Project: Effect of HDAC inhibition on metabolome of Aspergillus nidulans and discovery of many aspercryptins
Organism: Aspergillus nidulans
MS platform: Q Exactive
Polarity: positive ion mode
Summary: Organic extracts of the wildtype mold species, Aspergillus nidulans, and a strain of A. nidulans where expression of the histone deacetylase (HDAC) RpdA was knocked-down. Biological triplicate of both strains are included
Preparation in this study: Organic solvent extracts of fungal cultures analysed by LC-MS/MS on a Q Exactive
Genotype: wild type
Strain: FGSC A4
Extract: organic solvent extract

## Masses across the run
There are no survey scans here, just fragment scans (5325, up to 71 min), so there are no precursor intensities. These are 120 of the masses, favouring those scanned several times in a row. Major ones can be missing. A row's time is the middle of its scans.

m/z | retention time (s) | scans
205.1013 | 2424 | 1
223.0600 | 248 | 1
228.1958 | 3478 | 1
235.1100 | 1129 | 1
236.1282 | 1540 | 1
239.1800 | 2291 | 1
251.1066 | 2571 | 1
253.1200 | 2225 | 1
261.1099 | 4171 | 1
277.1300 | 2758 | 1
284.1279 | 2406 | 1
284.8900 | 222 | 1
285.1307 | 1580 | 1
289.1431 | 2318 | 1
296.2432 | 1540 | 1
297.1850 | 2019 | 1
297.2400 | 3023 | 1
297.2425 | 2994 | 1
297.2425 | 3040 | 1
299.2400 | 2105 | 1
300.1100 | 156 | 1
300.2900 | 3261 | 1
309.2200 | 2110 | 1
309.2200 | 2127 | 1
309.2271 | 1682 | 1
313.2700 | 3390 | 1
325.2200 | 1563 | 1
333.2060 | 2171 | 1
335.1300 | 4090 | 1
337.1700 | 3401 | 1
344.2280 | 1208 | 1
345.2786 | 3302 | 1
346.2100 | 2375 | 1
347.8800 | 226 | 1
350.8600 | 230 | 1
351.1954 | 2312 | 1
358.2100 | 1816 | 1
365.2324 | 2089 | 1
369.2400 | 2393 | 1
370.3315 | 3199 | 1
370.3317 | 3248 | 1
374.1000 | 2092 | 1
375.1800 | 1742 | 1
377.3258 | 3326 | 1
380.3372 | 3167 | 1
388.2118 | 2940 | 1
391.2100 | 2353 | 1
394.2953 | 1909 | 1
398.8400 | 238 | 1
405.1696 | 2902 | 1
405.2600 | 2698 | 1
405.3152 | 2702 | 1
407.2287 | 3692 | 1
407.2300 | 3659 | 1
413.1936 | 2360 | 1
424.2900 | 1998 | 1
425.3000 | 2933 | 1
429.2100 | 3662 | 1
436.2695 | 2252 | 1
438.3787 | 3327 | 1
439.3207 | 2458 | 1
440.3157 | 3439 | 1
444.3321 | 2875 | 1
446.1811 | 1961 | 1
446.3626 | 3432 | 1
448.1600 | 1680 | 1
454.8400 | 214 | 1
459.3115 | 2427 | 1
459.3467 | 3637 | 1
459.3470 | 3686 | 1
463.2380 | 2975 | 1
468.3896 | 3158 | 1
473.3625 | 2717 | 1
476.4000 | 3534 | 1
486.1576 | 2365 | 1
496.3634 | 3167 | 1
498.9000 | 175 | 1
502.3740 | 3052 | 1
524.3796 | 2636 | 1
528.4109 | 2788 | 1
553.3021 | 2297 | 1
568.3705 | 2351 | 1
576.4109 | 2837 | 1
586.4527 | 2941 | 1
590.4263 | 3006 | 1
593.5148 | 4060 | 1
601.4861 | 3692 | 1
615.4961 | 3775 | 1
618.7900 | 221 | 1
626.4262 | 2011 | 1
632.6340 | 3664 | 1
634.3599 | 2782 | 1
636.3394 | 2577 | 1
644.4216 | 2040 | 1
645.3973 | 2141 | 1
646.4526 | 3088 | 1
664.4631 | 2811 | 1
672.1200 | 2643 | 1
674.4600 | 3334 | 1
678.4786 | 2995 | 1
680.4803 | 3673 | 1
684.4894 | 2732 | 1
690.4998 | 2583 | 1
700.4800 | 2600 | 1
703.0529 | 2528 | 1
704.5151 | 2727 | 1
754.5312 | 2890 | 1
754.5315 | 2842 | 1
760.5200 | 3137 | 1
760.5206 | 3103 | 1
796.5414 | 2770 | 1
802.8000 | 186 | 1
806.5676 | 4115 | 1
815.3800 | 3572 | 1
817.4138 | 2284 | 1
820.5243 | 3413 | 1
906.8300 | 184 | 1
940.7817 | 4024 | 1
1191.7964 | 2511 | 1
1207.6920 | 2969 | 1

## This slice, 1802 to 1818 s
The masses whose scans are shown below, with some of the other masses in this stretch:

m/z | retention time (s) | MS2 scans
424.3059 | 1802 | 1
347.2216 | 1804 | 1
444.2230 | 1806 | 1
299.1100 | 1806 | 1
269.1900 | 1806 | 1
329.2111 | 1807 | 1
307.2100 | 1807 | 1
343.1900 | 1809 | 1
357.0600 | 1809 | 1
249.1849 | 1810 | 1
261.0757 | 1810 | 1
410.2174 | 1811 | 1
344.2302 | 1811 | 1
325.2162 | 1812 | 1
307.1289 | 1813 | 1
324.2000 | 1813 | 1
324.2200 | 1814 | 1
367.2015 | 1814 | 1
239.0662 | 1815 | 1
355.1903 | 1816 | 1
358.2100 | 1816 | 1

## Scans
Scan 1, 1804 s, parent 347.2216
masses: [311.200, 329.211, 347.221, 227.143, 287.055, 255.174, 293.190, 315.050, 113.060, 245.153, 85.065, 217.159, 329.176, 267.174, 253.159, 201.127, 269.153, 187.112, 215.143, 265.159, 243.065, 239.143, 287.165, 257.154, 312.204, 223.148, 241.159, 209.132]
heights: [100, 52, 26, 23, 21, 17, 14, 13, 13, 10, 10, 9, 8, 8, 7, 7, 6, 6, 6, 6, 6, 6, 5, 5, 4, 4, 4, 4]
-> Likely formula C21H30O4 ([M+H]+, ion C21H31O4+). Estimated probability 0.84.
Chance of each structure for C21H30O4 [M+H]+:
  6beta,11alpha-Dihydroxyprogesterone, CC(=O)C1CCC2C3CC(O)C4=CC(=O)CCC4(C)C3C(O)CC12C: 0.06
  Corticosterone, CC12CCC(=O)C=C1CCC1C2C(O)CC2(C)C(C(=O)CO)CCC12: 0.05
  13,14-dehydro-15-cyclohexyl Carbaprostacyclin, O=C(O)CCCC=C1CC2CC(O)C(C#CC3(O)CCCCC3)C2C1: 0.04
  none of these: 0.85
Annotated peaks:
  85.065 C5H9O+
  113.060 C6H9O2+
  187.112 C13H15O+
  201.127 C14H17O+
  215.143 C15H19O+
  217.159 C15H21O+
  227.143 C16H19O+
  241.159 C17H21O+
  245.153 C16H21O2+
  253.159 C18H21O+
  255.174 C18H23O+ (loss of C3H8O3)
  257.154 C17H21O2+ (loss of C4H10O2)
  265.159 C19H21O+
  287.165 C18H23O3+ (loss of C3H8O)
  293.190 C21H25O+ (loss of 3 H2O)
  311.200 C21H27O2+ (loss of 2 H2O)
  329.211 C21H29O3+ (loss of H2O)
  347.221 precursor

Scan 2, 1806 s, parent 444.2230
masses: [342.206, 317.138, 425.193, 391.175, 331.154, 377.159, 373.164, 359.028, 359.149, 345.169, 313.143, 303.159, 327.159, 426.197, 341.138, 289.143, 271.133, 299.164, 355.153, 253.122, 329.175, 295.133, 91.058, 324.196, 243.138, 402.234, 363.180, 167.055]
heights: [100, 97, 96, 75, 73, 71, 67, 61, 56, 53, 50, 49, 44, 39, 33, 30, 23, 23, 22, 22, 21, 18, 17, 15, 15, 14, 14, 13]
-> Likely formula C21H30O9 ([M+NH4]+, ion C21H34NO9+). Estimated probability 0.99.
Annotated peaks:
  167.055 C5H11O6+
  243.138 C16H19O2+
  295.133 C19H19O3+
  299.164 C19H23O3+
  303.159 C18H23O4+
  313.143 C19H21O4+
  317.138 C18H21O5+
  327.159 C20H23O4+
  329.175 C20H25O4+
  331.154 C19H23O5+
  341.138 C20H21O5+
  345.169 C20H25O5+
  359.149 C20H23O6+
  373.164 C21H25O6+
  377.159 C20H25O7+
  391.175 C21H27O7+ (loss of 2 H2O + NH3)

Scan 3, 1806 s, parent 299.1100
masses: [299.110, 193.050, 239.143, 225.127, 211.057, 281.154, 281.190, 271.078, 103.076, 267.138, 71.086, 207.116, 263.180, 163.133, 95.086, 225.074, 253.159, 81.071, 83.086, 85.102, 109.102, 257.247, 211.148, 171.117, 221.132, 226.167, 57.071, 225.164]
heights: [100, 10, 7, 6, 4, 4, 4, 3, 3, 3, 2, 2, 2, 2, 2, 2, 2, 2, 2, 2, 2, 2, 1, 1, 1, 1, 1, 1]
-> Reads as calcium adduct ion (CaC12H23N2O2S+). Estimated probability 0.50.

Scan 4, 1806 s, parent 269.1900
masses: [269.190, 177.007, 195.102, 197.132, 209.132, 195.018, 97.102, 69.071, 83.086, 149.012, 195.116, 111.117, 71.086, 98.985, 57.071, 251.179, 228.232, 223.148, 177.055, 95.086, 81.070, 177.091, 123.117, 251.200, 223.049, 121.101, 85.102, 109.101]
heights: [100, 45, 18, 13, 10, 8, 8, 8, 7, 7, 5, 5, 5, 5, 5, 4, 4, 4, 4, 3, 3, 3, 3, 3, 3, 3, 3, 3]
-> Ion formula probably C19H25O+. The call may need more than this one scan.

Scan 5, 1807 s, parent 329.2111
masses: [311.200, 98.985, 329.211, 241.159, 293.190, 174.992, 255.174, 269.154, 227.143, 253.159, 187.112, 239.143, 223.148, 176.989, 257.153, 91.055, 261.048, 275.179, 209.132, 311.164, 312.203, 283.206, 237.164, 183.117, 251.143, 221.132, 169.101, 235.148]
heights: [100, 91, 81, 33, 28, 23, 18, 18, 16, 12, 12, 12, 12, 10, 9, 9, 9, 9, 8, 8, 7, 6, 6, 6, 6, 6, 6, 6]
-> The ion is C21H29O3+. Estimated probability 1.00.
Annotated peaks:
  91.055 C7H7+
  169.101 C13H13+
  183.117 C14H15+
  187.112 C13H15O+
  209.132 C16H17+
  223.148 C17H19+
  227.143 C16H19O+
  235.148 C18H19+
  237.164 C18H21+ (loss of C3H8O3)
  239.143 C17H19O+ (loss of C4H10O2)
  241.159 C17H21O+ (loss of C4H8O2)
  251.143 C18H19O+
  253.159 C18H21O+ (loss of C3H8O2)
  255.174 C18H23O+ (loss of C3H6O2)
  269.154 C18H21O2+ (loss of C3H8O)
  275.179 C21H23+ (loss of 3 H2O)
  283.206 C20H27O+ (loss of CH2O2)
  293.190 C21H25O+ (loss of 2 H2O)
  311.200 C21H27O2+ (loss of H2O)
  329.211 precursor

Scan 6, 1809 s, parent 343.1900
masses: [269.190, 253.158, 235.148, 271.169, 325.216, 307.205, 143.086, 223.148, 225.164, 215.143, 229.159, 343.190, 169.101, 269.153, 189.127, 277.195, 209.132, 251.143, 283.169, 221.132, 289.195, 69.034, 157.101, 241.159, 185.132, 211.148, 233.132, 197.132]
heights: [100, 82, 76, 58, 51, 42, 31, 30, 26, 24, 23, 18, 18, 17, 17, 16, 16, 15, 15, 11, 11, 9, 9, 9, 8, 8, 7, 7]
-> Ion formula probably C21H27O4+. Estimated probability 0.86.
Annotated peaks:
  69.034 C4H5O+
  143.086 C11H11+
  157.101 C12H13+
  169.101 C13H13+
  185.132 C14H17+
  189.127 C13H17O+
  197.132 C15H17+
  209.132 C16H17+
  211.148 C16H19+
  215.143 C15H19O+
  221.132 C17H17+
  223.148 C17H19+
  225.164 C17H21+
  229.159 C16H21O+
  233.132 C18H17+
  235.148 C18H19+
  241.159 C17H21O+
  251.143 C18H19O+ (loss of C3H8O3)
  253.158 C18H21O+ (loss of C3H6O3)
  269.153 C18H21O2+ (loss of C3H6O2)
  269.190 C19H25O+ (loss of C2H2O3)
  283.169 C19H23O2+ (loss of C2H4O2)
  343.190 precursor

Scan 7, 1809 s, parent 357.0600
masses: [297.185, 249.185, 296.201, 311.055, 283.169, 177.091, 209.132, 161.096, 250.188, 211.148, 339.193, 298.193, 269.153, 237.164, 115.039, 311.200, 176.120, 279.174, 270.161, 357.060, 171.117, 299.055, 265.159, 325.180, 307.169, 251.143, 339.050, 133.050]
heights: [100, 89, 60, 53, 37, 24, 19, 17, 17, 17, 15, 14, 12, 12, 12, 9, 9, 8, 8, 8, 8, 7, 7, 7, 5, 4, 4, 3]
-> The ion is C18H13O8+. A better scan would help confirm this. Much of the strong signal is not assigned to this ion.

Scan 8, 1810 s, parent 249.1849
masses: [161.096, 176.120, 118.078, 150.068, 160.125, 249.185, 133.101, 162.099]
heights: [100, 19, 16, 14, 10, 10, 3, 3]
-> The ion is C16H25O2+. Estimated probability 0.98.
Annotated peaks:
  118.078 C9H10+•
  150.068 C9H10O2+•
  160.125 C12H16+•
  161.096 C11H13O+ (loss of C5H12O)
  176.120 C12H16O+•
  249.185 precursor

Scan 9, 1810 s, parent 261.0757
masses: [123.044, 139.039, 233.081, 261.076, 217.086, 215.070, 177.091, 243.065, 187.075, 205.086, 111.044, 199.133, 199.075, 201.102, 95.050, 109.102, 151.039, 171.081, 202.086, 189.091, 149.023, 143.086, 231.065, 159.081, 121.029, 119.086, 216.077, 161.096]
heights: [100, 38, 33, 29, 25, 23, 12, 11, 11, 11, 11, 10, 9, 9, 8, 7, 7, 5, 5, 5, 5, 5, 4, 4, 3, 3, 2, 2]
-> The ion is C14H13O5+. Estimated probability 0.99.
Annotated peaks:
  95.050 C6H7O+
  111.044 C6H7O2+
  123.044 C7H7O2+
  139.039 C7H7O3+
  143.086 C11H11+
  149.023 C8H5O3+
  151.039 C8H7O3+
  171.081 C12H11O+ (loss of C2H2O4)
  177.091 C11H13O2+ (loss of C3O3)
  187.075 C12H11O2+ (loss of C2H2O3)
  189.091 C12H13O2+ (loss of C2O3)
  199.075 C13H11O2+ (loss of CH2O3)
  205.086 C12H13O3+ (loss of C2O2)
  215.070 C13H11O3+ (loss of CH2O2)
  217.086 C13H13O3+ (loss of CO2)
  231.065 C13H11O4+ (loss of CH2O)
  233.081 C13H13O4+ (loss of CO)
  243.065 C14H11O4+ (loss of H2O)
  261.076 precursor

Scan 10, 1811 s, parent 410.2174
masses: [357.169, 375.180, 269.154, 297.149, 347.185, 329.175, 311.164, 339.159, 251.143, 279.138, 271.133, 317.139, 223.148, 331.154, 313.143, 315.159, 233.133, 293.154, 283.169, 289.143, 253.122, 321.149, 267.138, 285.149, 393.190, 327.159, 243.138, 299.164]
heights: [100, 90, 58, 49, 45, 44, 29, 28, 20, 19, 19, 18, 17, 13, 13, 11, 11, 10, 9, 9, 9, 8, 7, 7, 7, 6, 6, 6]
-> Likely formula C21H28O7 ([M+NH4]+, ion C21H32NO7+). Estimated probability 0.99.
Annotated peaks:
  223.148 C17H19+
  233.133 C18H17+
  243.138 C16H19O2+
  251.143 C18H19O+
  269.154 C18H21O2+
  279.138 C19H19O2+
  285.149 C18H21O3+
  293.154 C20H21O2+
  297.149 C19H21O3+
  299.164 C19H23O3+
  311.164 C20H23O3+
  313.143 C19H21O4+
  315.159 C19H23O4+
  317.139 C18H21O5+
  321.149 C21H21O3+
  327.159 C20H23O4+
  329.175 C20H25O4+
  331.154 C19H23O5+
  339.159 C21H23O4+
  347.185 C20H27O5+ (loss of CH5NO2)
  357.169 C21H25O5+ (loss of 2 H2O + NH3)
  375.180 C21H27O6+ (loss of H2O + NH3)
  393.190 C21H29O7+ (loss of NH3)

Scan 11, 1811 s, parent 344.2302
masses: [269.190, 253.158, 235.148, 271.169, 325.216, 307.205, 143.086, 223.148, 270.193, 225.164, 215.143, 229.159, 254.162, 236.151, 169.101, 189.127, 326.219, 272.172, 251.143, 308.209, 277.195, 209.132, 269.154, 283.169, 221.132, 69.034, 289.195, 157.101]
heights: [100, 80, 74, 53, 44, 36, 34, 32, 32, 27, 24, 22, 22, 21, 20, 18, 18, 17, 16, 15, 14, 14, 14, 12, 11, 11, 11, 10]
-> Small ions: 143.086 C11H11+, 69.034 C4H5O+.

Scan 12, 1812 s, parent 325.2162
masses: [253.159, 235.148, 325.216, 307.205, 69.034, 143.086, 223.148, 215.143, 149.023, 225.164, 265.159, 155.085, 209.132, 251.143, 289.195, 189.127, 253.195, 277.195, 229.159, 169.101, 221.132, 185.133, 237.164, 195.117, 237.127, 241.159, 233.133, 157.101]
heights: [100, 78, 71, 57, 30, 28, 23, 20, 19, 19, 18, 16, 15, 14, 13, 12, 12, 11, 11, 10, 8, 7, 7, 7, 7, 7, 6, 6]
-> The ion is C22H29O2+. Estimated probability 1.00.
Annotated peaks:
  69.034 C4H5O+
  143.086 C11H11+
  155.085 C12H11+
  157.101 C12H13+
  169.101 C13H13+
  185.133 C14H17+
  189.127 C13H17O+
  195.117 C15H15+
  209.132 C16H17+
  215.143 C15H19O+
  221.132 C17H17+
  223.148 C17H19+
  225.164 C17H21+
  229.159 C16H21O+ (loss of C6H8O)
  235.148 C18H19+ (loss of C4H10O2)
  237.127 C17H17O+ (loss of C5H12O)
  237.164 C18H21+ (loss of C4H8O2)
  241.159 C17H21O+ (loss of C5H8O)
  251.143 C18H19O+ (loss of C4H10O)
  253.159 C18H21O+ (loss of C4H8O)
  253.195 C19H25+ (loss of C3H4O2)
  265.159 C19H21O+ (loss of C3H8O)
  277.195 C21H25+ (loss of CH4O2)
  289.195 C22H25+ (loss of 2 H2O)
  307.205 C22H27O+ (loss of H2O)
  325.216 precursor

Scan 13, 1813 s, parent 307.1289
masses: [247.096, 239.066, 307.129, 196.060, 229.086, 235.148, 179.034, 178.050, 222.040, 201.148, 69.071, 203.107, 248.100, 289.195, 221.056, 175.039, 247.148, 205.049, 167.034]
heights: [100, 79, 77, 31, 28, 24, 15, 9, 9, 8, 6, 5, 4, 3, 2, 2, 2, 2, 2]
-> Precursor loses C5H8 to 239.066. Ranked ion formulas (unconfirmed): C15H19N2O5+, score 0.63. If right, neutral C15H18N2O5, [M+H]+. Assuming C15H19N2O5+: peaks explained: 247.096 C14H15O4+, 239.066 C10H11N2O5+, 229.086 C14H13O3+, 222.040 C10H8NO5+, 203.107 C13H15O2+, 196.060 C9H10NO4+, 179.034 C9H7O4+, 178.050 C9H8NO3+, 69.071 C5H9+.

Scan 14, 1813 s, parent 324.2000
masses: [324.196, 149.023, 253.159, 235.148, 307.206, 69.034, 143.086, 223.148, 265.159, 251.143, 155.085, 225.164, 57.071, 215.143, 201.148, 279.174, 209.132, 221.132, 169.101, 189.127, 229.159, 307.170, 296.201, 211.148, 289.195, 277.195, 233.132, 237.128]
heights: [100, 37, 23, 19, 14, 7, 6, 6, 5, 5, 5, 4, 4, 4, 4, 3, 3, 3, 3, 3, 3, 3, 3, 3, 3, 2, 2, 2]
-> Small ions: 69.034 C4H5O+.

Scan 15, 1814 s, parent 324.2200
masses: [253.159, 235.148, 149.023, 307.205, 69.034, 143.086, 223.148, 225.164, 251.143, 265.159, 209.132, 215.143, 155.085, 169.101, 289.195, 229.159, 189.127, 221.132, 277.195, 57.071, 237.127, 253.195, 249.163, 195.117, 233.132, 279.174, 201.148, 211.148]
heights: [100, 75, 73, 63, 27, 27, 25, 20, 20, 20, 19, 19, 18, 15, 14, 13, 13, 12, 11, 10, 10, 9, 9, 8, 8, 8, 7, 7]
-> Reads as calcium adduct ion (CaC15H32N4O+). Estimated probability 0.55.

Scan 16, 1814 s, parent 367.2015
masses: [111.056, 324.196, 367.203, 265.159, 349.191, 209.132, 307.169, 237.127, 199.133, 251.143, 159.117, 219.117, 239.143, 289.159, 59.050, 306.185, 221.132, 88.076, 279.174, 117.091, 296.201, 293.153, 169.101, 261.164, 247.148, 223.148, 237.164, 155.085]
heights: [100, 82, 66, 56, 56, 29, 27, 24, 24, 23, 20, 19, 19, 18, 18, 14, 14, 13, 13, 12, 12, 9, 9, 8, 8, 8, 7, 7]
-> Ion formula probably C22H27N2O3+. Estimated probability 0.65.
Annotated peaks:
  59.050 C3H7O+
  88.076 C4H10NO+
  111.056 C5H7N2O+
  117.091 C6H13O2+
  155.085 C12H11+
  159.117 C12H15+
  169.101 C13H13+
  199.133 C11H19O3+
  209.132 C16H17+
  219.117 C17H15+
  221.132 C17H17+
  223.148 C17H19+
  237.127 C17H17O+
  237.164 C18H21+
  239.143 C17H19O+
  247.148 C19H19+
  251.143 C18H19O+
  261.164 C20H21+
  265.159 C19H21O+
  279.174 C20H23O+ (loss of C2H4N2O2)
  289.159 C21H21O+ (loss of CH6N2O2)
  296.201 C20H26NO+ (loss of C2HNO2)
  306.185 C21H24NO+ (loss of CH3NO2)
  307.169 C21H23O2+ (loss of CH4N2O)
  324.196 C21H26NO2+ (loss of HNCO)
  349.191 C22H25N2O2+ (loss of H2O)
  367.203 precursor

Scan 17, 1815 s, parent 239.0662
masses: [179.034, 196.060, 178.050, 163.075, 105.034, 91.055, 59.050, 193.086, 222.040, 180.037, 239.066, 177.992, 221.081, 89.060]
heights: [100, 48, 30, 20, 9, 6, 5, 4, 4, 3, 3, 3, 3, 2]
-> Ion formula probably C10H11N2O5+. Estimated probability 0.84.
Annotated peaks:
  59.050 C3H7O+
  91.055 C7H7+
  105.034 C7H5O+
  178.050 C9H8NO3+ (loss of CH3NO2)
  179.034 C9H7O4+ (loss of CH4N2O)
  196.060 C9H10NO4+ (loss of HNCO)
  239.066 precursor

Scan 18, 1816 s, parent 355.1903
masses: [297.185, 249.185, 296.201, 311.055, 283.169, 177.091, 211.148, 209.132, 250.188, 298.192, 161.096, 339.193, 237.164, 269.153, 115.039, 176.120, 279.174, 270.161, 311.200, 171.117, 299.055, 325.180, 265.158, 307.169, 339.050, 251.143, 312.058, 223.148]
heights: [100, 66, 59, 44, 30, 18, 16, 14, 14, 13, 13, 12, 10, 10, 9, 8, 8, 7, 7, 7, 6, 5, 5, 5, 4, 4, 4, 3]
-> The ion is C22H27O4+. A better scan would help confirm this. Estimated probability 0.94.
Annotated peaks:
  115.039 C5H7O3+
  161.096 C11H13O+
  171.117 C13H15+
  177.091 C11H13O2+
  209.132 C16H17+
  211.148 C16H19+
  237.164 C18H21+
  265.158 C19H21O+ (loss of C3H6O3)
  269.153 C18H21O2+ (loss of C4H6O2)
  279.174 C20H23O+ (loss of C2H4O3)
  283.169 C19H23O2+ (loss of C3H4O2)
  297.185 C20H25O2+ (loss of C2H2O2)
  307.169 C21H23O2+ (loss of CH4O2)
  311.200 C21H27O2+ (loss of CO2)
  325.180 C21H25O3+ (loss of CH2O)

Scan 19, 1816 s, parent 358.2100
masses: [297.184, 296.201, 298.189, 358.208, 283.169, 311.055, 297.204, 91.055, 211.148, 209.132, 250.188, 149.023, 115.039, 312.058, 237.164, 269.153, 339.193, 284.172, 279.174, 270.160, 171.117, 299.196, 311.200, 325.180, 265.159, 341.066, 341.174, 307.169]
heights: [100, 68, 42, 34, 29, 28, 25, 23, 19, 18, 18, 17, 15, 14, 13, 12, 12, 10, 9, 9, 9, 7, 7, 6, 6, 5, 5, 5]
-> Small ions: 171.117 C13H15+, 115.039 C5H7O3+, 91.055 C7H7+. Possible markers: 91.055 (benzyl or tropylium).

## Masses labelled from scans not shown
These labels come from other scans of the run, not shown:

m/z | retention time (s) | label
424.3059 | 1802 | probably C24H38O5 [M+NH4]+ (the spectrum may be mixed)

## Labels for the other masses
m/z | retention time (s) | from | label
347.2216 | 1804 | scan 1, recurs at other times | probably C21H30O4 [M+H]+ (perhaps background, or a peak's tail)
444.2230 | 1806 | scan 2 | probably C21H30O9 [M+NH4]+
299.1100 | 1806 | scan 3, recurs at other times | probably a calcium adduct ion (perhaps background, or a peak's tail)
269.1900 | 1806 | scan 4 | tentatively C19H25O+
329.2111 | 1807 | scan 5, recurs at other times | C21H29O3+ (perhaps background, or a peak's tail)
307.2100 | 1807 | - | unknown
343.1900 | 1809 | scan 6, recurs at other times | tentatively C21H27O4+ (perhaps background, or a peak's tail)
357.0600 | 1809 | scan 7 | probably C18H13O8+ (the spectrum may be mixed)
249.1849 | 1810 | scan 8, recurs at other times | C16H25O2+ (perhaps background, or a peak's tail)
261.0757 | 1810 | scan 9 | C14H13O5+
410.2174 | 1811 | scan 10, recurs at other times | probably C21H28O7 [M+NH4]+ (perhaps background, or a peak's tail)
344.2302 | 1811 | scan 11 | unknown
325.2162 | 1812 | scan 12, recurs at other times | C22H29O2+ (perhaps background, or a peak's tail)
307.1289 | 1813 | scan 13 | unknown
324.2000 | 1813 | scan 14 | unknown
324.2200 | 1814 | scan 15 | probably a calcium adduct ion
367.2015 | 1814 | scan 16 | tentatively C22H27N2O3+
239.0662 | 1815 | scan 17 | tentatively C10H11N2O5+
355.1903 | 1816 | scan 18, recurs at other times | probably C22H27O4+ (perhaps background, or a peak's tail)
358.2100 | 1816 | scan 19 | unknown